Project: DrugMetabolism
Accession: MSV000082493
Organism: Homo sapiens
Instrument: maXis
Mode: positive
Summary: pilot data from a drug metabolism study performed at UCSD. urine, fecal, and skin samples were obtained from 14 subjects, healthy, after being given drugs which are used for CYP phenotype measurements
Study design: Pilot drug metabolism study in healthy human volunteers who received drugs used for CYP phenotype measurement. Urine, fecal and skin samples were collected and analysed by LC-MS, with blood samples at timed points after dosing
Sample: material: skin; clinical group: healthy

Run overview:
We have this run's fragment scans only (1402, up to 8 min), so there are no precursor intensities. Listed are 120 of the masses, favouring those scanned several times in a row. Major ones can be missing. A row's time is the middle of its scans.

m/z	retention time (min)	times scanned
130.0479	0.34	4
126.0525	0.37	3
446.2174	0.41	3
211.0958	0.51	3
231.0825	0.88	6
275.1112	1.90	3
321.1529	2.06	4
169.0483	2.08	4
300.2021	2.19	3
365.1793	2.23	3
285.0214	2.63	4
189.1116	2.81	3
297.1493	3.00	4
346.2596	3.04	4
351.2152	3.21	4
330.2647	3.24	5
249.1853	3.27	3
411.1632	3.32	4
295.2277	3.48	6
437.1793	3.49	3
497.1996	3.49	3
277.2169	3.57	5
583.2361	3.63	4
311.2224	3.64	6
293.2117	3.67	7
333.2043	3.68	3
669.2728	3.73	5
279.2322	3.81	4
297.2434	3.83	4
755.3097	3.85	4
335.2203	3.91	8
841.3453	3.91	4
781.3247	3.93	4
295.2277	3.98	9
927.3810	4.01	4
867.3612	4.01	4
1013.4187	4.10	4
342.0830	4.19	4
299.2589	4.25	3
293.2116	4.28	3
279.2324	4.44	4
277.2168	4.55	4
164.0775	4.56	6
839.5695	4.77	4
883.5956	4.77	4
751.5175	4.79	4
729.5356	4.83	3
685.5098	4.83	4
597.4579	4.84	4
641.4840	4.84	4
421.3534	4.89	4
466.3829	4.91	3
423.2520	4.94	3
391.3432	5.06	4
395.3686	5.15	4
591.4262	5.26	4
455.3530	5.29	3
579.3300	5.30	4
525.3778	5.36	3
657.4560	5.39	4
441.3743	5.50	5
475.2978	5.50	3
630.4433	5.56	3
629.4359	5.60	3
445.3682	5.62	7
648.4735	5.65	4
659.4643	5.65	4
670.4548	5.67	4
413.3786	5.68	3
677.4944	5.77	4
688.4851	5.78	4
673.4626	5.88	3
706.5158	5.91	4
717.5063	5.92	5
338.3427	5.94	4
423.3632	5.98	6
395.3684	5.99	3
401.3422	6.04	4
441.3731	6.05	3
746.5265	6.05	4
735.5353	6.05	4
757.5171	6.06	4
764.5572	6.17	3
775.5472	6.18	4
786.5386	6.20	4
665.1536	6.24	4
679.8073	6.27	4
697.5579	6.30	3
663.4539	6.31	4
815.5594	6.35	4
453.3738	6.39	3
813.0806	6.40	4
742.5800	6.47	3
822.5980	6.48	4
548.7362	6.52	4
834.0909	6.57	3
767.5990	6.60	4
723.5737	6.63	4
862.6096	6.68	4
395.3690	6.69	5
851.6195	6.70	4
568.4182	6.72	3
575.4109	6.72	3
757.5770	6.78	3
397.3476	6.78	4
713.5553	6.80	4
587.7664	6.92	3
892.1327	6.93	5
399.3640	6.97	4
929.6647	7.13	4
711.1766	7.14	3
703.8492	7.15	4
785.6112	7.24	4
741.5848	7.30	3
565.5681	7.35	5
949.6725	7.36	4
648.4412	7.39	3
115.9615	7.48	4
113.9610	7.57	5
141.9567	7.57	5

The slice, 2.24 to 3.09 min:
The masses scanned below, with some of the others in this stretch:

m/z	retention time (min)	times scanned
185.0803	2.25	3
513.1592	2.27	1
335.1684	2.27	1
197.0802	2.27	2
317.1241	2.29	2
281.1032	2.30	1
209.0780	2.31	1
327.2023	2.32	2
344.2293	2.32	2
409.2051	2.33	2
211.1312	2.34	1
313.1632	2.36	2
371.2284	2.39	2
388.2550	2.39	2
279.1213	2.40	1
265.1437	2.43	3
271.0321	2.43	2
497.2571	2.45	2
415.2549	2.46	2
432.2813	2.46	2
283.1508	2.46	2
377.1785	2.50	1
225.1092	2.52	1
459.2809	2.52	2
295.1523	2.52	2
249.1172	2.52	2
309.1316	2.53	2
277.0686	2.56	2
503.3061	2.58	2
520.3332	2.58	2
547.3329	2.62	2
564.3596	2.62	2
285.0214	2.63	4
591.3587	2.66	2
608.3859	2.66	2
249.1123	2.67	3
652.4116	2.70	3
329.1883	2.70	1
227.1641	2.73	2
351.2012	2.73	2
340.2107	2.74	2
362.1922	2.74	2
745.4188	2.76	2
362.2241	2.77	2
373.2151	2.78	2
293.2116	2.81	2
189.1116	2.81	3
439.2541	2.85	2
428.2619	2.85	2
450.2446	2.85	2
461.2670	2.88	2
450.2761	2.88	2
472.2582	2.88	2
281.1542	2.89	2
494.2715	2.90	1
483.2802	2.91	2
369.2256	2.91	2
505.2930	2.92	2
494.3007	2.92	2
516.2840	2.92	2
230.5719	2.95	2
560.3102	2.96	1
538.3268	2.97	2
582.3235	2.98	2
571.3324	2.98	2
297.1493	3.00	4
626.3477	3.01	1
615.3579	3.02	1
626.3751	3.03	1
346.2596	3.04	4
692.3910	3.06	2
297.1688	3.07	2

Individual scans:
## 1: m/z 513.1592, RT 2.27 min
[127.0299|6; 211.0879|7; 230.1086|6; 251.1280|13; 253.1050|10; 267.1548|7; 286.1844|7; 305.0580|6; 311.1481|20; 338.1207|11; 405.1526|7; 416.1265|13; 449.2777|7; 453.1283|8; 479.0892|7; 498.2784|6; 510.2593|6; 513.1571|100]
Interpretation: Tentative composition C21H30NaO13+. A better scan would help confirm this.
Peaks: 251.1280 C14H19O4+; 267.1548 C13H24NaO4+; 405.1526 C19H26NaO8+; 513.1571 C21H30NaO13+ (precursor)

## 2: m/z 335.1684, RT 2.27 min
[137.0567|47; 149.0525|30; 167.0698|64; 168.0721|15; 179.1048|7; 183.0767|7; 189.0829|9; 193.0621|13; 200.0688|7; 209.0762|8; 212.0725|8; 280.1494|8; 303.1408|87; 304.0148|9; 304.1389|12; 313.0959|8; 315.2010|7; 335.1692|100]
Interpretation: Tentative composition C13H28NaO8+. Another ion of the same compound would help confirm this.
Peaks: 167.0698 C9H11O3+; 303.1408 C12H24NaO7+ loss of CH4O; 335.1692 C13H28NaO8+ (precursor)

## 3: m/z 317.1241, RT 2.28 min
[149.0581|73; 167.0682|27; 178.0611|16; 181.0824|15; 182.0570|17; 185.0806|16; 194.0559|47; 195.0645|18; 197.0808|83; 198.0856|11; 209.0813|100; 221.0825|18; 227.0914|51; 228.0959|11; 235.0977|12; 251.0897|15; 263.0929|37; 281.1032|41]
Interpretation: Likely formula C14H20O8 ([M+H]+, ion C14H21O8+).
Peaks: 149.0581 C9H9O2+; 167.0682 C9H11O3+; 185.0806 C9H13O4+; 195.0645 C10H11O4+; 197.0808 C10H13O4+; 209.0813 C11H13O4+; 227.0914 C11H15O5+ loss of C3H6O3; 235.0977 C13H15O4+; 251.0897 C13H15O5+; 263.0929 C14H15O5+ loss of 3 H2O; 281.1032 C14H17O6+ loss of 2 H2O

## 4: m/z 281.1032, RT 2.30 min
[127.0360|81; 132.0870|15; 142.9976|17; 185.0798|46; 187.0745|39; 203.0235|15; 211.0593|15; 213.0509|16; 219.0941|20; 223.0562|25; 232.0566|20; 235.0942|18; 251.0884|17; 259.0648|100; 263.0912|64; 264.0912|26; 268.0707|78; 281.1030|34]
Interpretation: Elutes with scan 3, and together they fit one molecule, C14H20O8, as [M+H]+ there and [M+H-2H2O]+ here. So this ion is probably C14H17O6+.

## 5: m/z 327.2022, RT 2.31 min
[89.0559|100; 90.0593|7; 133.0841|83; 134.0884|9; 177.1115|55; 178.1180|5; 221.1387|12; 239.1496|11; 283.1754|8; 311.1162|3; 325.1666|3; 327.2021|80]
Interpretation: Ion formula C14H31O8+; adduct and structure open. A better scan would help confirm this.
Peaks: 133.0841 C6H13O3+; 177.1115 C8H17O4+; 221.1387 C10H21O5+; 239.1496 C10H23O6+ loss of C4H8O2; 283.1754 C12H27O7+ loss of C2H4O; 327.2021 C14H31O8+ (precursor)

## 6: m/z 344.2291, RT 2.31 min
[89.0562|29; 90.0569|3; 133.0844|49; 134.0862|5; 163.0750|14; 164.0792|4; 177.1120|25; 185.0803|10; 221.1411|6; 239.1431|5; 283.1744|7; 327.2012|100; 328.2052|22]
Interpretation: C14H30O8, seen as [M+NH4]+; assigned to heptaethylene glycol, OCCOCCOCCOCCOCCOCCOCCO.
Peaks: 133.0844 C6H13O3+ (*CCOCCOCCO); 163.0750 C10H11O2+; 177.1120 C8H17O4+ (*CCOCCOCCOCCO); 185.0803 C9H13O4+; 283.1744 C12H27O7+ (*OCCOCCOCCOCCOCCOCCO); 327.2012 C14H31O8+ loss of NH3
Chance of each structure for C14H30O8 [M+NH4]+: heptaethylene glycol, OCCOCCOCCOCCOCCOCCOCCO, p=0.95; not listed, p=0.05

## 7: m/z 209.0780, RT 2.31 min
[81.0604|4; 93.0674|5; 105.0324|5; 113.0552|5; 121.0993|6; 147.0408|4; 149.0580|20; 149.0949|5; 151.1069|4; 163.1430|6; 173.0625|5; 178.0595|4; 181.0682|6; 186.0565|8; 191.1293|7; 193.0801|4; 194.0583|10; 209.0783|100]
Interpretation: Tentative composition C9H14NaO4+. A better scan would help confirm this.

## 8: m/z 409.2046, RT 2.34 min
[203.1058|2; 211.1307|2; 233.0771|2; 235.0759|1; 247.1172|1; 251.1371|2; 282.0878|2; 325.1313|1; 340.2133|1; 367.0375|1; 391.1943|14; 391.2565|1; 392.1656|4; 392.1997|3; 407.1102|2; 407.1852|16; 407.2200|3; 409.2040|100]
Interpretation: Precursor loses H2O to 391.1943. Formula candidates: C23H26FN4O2+ 0.64. If right, neutral C23H25FN4O2, [M+H]+. If C23H26FN4O2+: assigned product ions: 391.1943 C23H24FN4O+, 325.1313 C19H18FN2O2+, 247.1172 C12H15N4O2+, 235.0759 C16H11O2+, 233.0771 C17H10F+, 203.1058 C13H15O2+. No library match.

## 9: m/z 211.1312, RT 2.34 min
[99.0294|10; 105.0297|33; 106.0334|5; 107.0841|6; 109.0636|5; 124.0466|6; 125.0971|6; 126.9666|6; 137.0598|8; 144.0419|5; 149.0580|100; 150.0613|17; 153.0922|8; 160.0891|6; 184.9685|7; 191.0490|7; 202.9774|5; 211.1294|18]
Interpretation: Likely formula C12H18O3 ([M+H]+, ion C12H19O3+). A better scan would help confirm this.
Peaks: 107.0841 C8H11+; 109.0636 C7H9O+; 125.0971 C8H13O+ loss of C4H6O2; 137.0598 C8H9O2+ loss of C4H10O; 149.0580 C9H9O2+
Chance of each structure for C12H18O3 [M+H]+: CC(=O)C=CC1C2(C)CC(O)CC1(C)O2, p=0.10; not listed, p=0.90

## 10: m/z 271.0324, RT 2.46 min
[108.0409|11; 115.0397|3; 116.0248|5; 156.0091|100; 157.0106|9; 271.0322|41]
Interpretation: Putatively sulfamethizole (C9H10N4O2S2, [M+H]+): c1(N)ccc(S(=O)(=O)Nc2nnc(C)s2)cc1 Stereochemistry is not determined.

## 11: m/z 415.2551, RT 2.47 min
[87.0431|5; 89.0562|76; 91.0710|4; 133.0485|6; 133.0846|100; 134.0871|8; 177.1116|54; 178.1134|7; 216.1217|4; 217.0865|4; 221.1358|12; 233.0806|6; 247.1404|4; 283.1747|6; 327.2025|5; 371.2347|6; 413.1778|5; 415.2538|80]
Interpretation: [M+H]+ of C18H38O10, probably Nonaethylene glycol, OCCOCCOCCOCCOCCOCCOCCOCCOCCO. A better scan would help confirm this.
Peaks: 87.0431 C4H7O2+; 133.0485 C5H9O4+; 133.0846 C6H13O3+ (*CCOCCOCCO); 177.1116 C8H17O4+ (*CCOCCOCCOCCO); 217.0865 C13H13O3+; 221.1358 C10H21O5+ (*CCOCCOCCOCCOCCO); 283.1747 C12H27O7+ (*OCCOCCOCCOCCOCCOCCO); 327.2025 C14H31O8+ (*OCCOCCOCCOCCOCCOCCOCCO); 415.2538 C18H39O10+ (precursor)
Chance of each structure for C18H38O10 [M+H]+: Nonaethylene glycol, OCCOCCOCCOCCOCCOCCOCCOCCOCCO, p=0.90; not listed, p=0.10

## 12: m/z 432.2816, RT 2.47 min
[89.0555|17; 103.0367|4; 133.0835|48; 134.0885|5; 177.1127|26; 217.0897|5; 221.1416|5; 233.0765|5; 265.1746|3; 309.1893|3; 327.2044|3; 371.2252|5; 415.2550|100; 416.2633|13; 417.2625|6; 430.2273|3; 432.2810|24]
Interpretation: Appears at about the same time as scan 11, and the two masses fit one molecule, C18H38O10, as [M+H]+ there and [M+NH4]+ here. The ion is then C18H42NO10+.
Peaks: 177.1127 C8H17O4+; 371.2252 C16H35O9+ loss of C2H7NO; 415.2550 C18H39O10+ loss of NH3; 432.2810 C18H42NO10+ (precursor)

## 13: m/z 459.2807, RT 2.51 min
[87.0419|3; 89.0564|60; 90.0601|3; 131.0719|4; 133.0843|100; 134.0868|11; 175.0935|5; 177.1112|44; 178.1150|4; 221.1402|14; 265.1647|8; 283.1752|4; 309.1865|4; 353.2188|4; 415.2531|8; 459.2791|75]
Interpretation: C20H42O11, seen as [M+H]+. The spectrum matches decaethylene glycol, O(CCOCCOCCO)CCOCCOCCOCCOCCOCCOCCO (MSI level 2).
Peaks: 133.0843 C6H13O3+ (*CCOCCOCCO); 177.1112 C8H17O4+ (*CCOCCOCCOCCO); 265.1647 C12H25O6+ (*CCOCCOCCOCCOCCOCCO); 283.1752 C12H27O7+ (*OCCOCCOCCOCCOCCOCCO); 353.2188 C16H33O8+ (*CCOCCOCCOCCOCCOCCOCCOCCO); 415.2531 C18H39O10+ loss of C2H4O; 459.2791 C20H43O11+ (precursor)

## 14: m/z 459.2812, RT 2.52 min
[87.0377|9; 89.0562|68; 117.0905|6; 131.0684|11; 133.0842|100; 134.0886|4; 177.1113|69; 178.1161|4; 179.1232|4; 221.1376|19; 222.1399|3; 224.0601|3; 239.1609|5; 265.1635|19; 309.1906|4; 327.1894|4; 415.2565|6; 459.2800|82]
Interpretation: C20H42O11, seen as [M+H]+; assigned to decaethylene glycol, OCCOCCOCCOCCOCCOCCOCCOCCOCCOCCO.
Peaks: 117.0905 C6H13O2+; 131.0684 C6H11O3+; 133.0842 C6H13O3+ (*CCOCCOCCO); 177.1113 C8H17O4+ (*CCOCCOCCOCCO); 221.1376 C10H21O5+ (*CCOCCOCCOCCOCCO); 239.1609 C14H23O3+; 265.1635 C12H25O6+ (*CCOCCOCCOCCOCCOCCO); 309.1906 C14H29O7+ (*CCOCCOCCOCCOCCOCCOCCO); 459.2800 C20H43O11+ (precursor)
Chance of each structure for C20H42O11 [M+H]+: decaethylene glycol, OCCOCCOCCOCCOCCOCCOCCOCCOCCOCCO, p=0.91; not listed, p=0.09

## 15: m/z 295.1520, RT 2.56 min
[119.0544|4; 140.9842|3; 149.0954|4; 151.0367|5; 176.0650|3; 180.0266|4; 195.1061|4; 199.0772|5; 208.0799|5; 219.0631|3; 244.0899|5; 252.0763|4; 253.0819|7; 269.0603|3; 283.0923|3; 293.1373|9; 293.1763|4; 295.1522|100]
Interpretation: Precursor loses C6H10O4 to 149.0954. No formula scored well. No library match.

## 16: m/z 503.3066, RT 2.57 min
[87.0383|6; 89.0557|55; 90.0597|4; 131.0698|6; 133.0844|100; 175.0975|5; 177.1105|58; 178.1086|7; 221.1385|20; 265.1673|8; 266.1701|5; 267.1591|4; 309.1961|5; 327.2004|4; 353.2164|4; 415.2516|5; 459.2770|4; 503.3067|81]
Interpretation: C22H46O12, seen as [M+H]+; assigned to undecaethylene glycol, OCCOCCOCCOCCOCCOCCOCCOCCOCCOCCOCCO.
Peaks: 131.0698 C6H11O3+; 133.0844 C6H13O3+ (*CCOCCOCCO); 175.0975 C8H15O4+; 177.1105 C8H17O4+ (*CCOCCOCCOCCO); 221.1385 C10H21O5+ (*CCOCCOCCOCCOCCO); 267.1591 C15H23O4+; 353.2164 C16H33O8+ (*CCOCCOCCOCCOCCOCCOCCOCCO); 415.2516 C18H39O10+ (*OCCOCCOCCOCCOCCOCCOCCOCCOCCO); 503.3067 C22H47O12+ (precursor)
Chance of each structure for C22H46O12 [M+H]+: undecaethylene glycol, OCCOCCOCCOCCOCCOCCOCCOCCOCCOCCOCCO, p=0.93; not listed, p=0.07

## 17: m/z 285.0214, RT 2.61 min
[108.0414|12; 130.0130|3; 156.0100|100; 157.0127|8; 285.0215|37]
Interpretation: Ion formula C10H10ClN4O2S+; adduct and structure open. Class: Benzene and substituted derivatives. May be an in-source fragment.
Peaks: 156.0100 C6H6NO2S+; 285.0215 C10H10ClN4O2S+ (precursor)

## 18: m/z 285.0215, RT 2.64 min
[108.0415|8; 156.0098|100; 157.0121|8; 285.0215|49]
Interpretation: Ion formula C10H10ClN4O2S+; adduct and structure open. May be an in-source fragment.
Peaks: 156.0098 C6H6NO2S+; 285.0215 C10H10ClN4O2S+ (precursor)

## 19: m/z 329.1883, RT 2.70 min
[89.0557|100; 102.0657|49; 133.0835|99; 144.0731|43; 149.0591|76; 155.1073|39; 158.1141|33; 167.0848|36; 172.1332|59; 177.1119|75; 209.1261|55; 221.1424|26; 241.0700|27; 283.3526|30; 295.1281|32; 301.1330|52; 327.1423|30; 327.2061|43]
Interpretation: Small ions: 155.1073 C9H15O2+. No formula scored well. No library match.

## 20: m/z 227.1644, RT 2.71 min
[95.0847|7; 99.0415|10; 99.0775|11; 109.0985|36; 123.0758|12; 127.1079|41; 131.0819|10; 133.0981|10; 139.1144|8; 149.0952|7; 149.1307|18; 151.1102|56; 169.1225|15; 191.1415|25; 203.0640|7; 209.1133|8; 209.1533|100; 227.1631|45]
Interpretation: Likely formula C13H22O3 ([M+H]+, ion C13H23O3+).
Peaks: 95.0847 C7H11+; 149.0952 C10H13O+; 149.1307 C11H17+ loss of C2H6O3; 151.1102 C10H15O+ loss of C3H8O2; 169.1225 C10H17O2+ loss of C3H6O; 191.1415 C13H19O+ loss of 2 H2O; 209.1533 C13H21O2+ loss of H2O; 227.1631 C13H23O3+ (precursor)

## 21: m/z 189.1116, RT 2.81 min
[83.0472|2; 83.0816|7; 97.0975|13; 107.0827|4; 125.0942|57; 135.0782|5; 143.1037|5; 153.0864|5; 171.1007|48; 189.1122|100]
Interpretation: Level 2: Azelaic acid | C9H16O4 | [M+H]+ | C(CCCCCC(=O)O)CC(=O)O In shorthand, FA 9:1;O2.
Peaks: 125.0942 C8H13O+ loss of CH2O2 + H2O; 135.0782 C9H11O+ loss of 3 H2O; 171.1007 C9H15O3+ loss of H2O; 189.1122 C9H17O4+ (precursor)

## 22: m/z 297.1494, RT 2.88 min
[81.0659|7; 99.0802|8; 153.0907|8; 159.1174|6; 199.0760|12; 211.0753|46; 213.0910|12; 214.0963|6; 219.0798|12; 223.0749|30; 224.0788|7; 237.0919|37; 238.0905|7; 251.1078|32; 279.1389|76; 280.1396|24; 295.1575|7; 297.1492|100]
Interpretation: Ion formula C19H21O3+; adduct and structure open.
Peaks: 99.0802 C6H11O+; 153.0907 C9H13O2+; 159.1174 C12H15+; 199.0760 C13H11O2+ loss of C6H10O; 211.0753 C14H11O2+ loss of C5H10O; 213.0910 C14H13O2+ loss of C5H8O; 219.0798 C16H11O+; 223.0749 C15H11O2+ loss of C4H10O; 237.0919 C16H13O2+ loss of C3H8O; 251.1078 C17H15O2+ loss of C2H6O; 279.1389 C19H19O2+ loss of H2O; 297.1492 C19H21O3+ (precursor)

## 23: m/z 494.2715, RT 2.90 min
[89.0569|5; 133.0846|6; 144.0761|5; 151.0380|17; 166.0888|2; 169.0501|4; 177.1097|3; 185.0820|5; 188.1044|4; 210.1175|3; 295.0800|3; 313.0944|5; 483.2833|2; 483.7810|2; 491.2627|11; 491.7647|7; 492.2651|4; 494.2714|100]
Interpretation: Tentative composition C26H40NO8+. Another ion of the same compound would help confirm this.
Peaks: 133.0846 C6H13O3+; 151.0380 C8H7O3+; 169.0501 C8H9O4+; 177.1097 C8H17O4+; 188.1044 C12H14NO+; 295.0800 C14H15O7+

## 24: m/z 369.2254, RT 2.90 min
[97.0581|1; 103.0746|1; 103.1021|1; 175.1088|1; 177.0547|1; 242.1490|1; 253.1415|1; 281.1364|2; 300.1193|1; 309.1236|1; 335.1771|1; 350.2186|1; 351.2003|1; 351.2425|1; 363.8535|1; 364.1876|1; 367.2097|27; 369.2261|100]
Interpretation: Formula candidates: C20H33O6+ 0.20. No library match.

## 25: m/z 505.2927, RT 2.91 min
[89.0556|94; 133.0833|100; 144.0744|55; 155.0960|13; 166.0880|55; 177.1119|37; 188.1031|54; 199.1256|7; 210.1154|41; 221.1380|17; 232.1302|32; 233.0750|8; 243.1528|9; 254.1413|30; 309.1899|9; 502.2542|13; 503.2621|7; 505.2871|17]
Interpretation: Small ions: 144.0744 C5H10N3O2+. No formula scored well. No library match.

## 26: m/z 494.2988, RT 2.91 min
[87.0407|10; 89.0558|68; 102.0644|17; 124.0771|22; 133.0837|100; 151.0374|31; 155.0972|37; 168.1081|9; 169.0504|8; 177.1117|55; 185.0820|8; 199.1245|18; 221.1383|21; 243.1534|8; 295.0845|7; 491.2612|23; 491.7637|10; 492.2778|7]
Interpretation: Tentative composition C27H44NO5S+. A better scan would help confirm this.
Peaks: 151.0374 C8H7O3+

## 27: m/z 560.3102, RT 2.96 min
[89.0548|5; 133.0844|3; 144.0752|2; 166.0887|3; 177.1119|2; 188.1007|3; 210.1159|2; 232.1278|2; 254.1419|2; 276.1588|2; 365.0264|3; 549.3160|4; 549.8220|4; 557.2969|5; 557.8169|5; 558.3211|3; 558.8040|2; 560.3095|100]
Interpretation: Tentative composition C27H46NO11+. A better scan would help confirm this.

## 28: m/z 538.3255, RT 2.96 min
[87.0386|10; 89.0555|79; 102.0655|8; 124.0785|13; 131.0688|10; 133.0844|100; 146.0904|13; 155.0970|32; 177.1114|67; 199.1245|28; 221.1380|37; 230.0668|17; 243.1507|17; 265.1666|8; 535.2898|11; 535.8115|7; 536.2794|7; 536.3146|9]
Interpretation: Small ions: 146.0904 C5H12N3O2+. No formula scored well. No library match.

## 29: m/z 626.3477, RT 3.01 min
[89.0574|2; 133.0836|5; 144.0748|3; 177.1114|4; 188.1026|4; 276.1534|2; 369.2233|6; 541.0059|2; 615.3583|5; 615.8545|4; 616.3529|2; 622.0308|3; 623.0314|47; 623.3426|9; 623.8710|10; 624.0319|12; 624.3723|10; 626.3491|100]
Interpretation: Tentative composition C32H52NO11+. A better scan would help confirm this.

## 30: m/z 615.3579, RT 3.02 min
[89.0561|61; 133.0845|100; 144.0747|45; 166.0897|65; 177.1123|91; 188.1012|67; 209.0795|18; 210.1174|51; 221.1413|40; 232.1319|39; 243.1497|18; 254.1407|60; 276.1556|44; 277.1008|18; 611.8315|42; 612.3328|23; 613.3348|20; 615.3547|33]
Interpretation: Small ions: 144.0747 C5H10N3O2+. No formula scored well. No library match.

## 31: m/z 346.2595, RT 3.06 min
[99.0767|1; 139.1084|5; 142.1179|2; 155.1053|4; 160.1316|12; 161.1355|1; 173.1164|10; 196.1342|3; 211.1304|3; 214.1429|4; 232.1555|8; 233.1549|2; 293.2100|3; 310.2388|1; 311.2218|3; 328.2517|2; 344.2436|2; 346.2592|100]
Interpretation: Likely formula C18H35NO5 ([M+H]+, ion C18H36NO5+).
Peaks: 155.1053 C9H15O2+; 160.1316 C8H18NO2+; 173.1164 C9H17O3+; 214.1429 C11H20NO3+; 232.1555 C11H22NO4+; 233.1549 C15H21O2+; 293.2100 C18H29O3+ loss of 2 H2O + NH3; 310.2388 C18H32NO3+ loss of 2 H2O; 311.2218 C18H31O4+ loss of H2O + NH3; 346.2592 C18H36NO5+ (precursor)

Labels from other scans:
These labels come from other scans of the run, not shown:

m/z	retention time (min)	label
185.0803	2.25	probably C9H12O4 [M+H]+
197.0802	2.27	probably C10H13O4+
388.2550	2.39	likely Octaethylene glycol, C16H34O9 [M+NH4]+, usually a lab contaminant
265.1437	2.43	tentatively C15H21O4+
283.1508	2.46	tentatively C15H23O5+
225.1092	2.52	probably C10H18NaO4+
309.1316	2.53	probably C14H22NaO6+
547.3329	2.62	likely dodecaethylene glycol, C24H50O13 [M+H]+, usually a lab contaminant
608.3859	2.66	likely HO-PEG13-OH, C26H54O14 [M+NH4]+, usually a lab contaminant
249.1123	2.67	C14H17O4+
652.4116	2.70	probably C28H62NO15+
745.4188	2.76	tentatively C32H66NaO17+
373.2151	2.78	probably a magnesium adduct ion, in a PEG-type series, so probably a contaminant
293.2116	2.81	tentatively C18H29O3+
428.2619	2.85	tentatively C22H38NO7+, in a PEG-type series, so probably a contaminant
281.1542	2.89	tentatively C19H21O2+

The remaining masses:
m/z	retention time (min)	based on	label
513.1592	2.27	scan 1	tentatively C21H30NaO13+
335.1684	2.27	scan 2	tentatively C13H28NaO8+
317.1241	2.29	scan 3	probably C14H20O8 [M+H]+
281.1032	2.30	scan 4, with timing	probably [M+H-2H2O]+ of the molecule that gives 317.1241 (C14H20O8)
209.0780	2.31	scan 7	tentatively C9H14NaO4+
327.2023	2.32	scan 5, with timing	probably [M+H]+ of the molecule that gives 344.2293 (heptaethylene glycol), usually a lab contaminant
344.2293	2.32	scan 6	heptaethylene glycol, C14H30O8 [M+NH4]+, usually a lab contaminant
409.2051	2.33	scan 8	no label
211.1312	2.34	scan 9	probably C12H18O3 [M+H]+
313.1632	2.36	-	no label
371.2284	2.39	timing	probably [M+H]+ of the molecule that gives 388.2550 (likely Octaethylene glycol), usually a lab contaminant
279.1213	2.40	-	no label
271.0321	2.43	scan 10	putatively sulfamethizole, C9H10N4O2S2 [M+H]+, often an added standard
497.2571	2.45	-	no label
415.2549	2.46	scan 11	likely Nonaethylene glycol, C18H38O10 [M+H]+, usually a lab contaminant
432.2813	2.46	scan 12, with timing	probably [M+NH4]+ of the molecule that gives 415.2549 (likely Nonaethylene glycol), usually a lab contaminant
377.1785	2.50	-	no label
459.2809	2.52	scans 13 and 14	putatively decaethylene glycol, C20H42O11 [M+H]+, usually a lab contaminant
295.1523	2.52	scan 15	no label
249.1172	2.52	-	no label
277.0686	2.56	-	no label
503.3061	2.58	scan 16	undecaethylene glycol, C22H46O12 [M+H]+, usually a lab contaminant
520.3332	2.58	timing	probably [M+NH4]+ of the molecule that gives 503.3061 (undecaethylene glycol), usually a lab contaminant
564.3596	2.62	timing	probably [M+NH4]+ of the molecule that gives 547.3329 (likely dodecaethylene glycol), usually a lab contaminant
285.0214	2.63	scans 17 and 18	C10H10ClN4O2S+
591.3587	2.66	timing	probably [M+H]+ of the molecule that gives 608.3859 (likely HO-PEG13-OH), usually a lab contaminant
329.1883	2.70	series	probably an ethoxylated polymer, in a series with steps of C2H4O
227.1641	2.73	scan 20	probably C13H22O3 [M+H]+
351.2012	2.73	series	probably an ethoxylated polymer, in a series with steps of C2H4O
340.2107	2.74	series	probably an ethoxylated polymer, in a series with steps of C2H4O
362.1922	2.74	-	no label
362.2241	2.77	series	probably an ethoxylated polymer, in a series with steps of C2H4O
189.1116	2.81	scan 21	putatively Azelaic acid, C9H16O4 [M+H]+
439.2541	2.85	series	probably an ethoxylated polymer, in a series with steps of C2H4O
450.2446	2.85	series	probably an ethoxylated polymer, in a series with steps of C2H4O
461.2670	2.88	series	probably an ethoxylated polymer, in a series with steps of C2H4O
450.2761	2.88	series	probably an ethoxylated polymer, in a series with steps of C2H4O
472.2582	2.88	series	probably an ethoxylated polymer, in a series with steps of C2H4O
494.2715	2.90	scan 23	tentatively C26H40NO8+, in a PEG-type series, so probably a contaminant
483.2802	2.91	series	probably an ethoxylated polymer, in a series with steps of C2H4O
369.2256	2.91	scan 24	no label
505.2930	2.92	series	probably an ethoxylated polymer, in a series with steps of C2H4O
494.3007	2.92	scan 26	tentatively C27H44NO5S+, in a PEG-type series, so probably a contaminant
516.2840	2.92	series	probably an ethoxylated polymer, in a series with steps of C2H4O
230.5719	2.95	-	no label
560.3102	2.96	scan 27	tentatively C27H46NO11+, in a PEG-type series, so probably a contaminant
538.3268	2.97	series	probably an ethoxylated polymer, in a series with steps of C2H4O
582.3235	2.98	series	probably an ethoxylated polymer, in a series with steps of C2H4O
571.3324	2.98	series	probably an ethoxylated polymer, in a series with steps of C2H4O
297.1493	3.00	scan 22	C19H21O3+
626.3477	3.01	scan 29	tentatively C32H52NO11+, in a PEG-type series, so probably a contaminant
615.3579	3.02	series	probably an ethoxylated polymer, in a series with steps of C2H4O
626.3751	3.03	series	probably an ethoxylated polymer, in a series with steps of C2H4O
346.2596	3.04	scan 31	probably C18H35NO5 [M+H]+
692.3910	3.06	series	probably an ethoxylated polymer, in a series with steps of C2H4O
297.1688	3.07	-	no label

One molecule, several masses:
- At 2.29 min, 2 masses probably come from one molecule, C14H20O8: 317.1241 [M+H]+ and 281.1032 [M+H-2H2O]+.
- At 2.32 min, 2 masses probably come from one molecule, heptaethylene glycol (C14H30O8), usually a lab contaminant: 344.2293 [M+NH4]+ and 327.2023 [M+H]+.
- At 2.39 min, 2 masses probably come from one molecule, likely Octaethylene glycol (C16H34O9), usually a lab contaminant: 388.2550 [M+NH4]+ and 371.2284 [M+H]+.
- At 2.46 min, 2 masses probably come from one molecule, likely Nonaethylene glycol (C18H38O10), usually a lab contaminant: 415.2549 [M+H]+ and 432.2813 [M+NH4]+.
- At 2.58 min, 2 masses probably come from one molecule, undecaethylene glycol (C22H46O12), usually a lab contaminant: 503.3061 [M+H]+ and 520.3332 [M+NH4]+.
- At 2.62 min, 2 masses probably come from one molecule, likely dodecaethylene glycol (C24H50O13), usually a lab contaminant: 547.3329 [M+H]+ and 564.3596 [M+NH4]+.
- At 2.66 min, 2 masses probably come from one molecule, likely HO-PEG13-OH (C26H54O14), usually a lab contaminant: 608.3859 [M+NH4]+ and 591.3587 [M+H]+.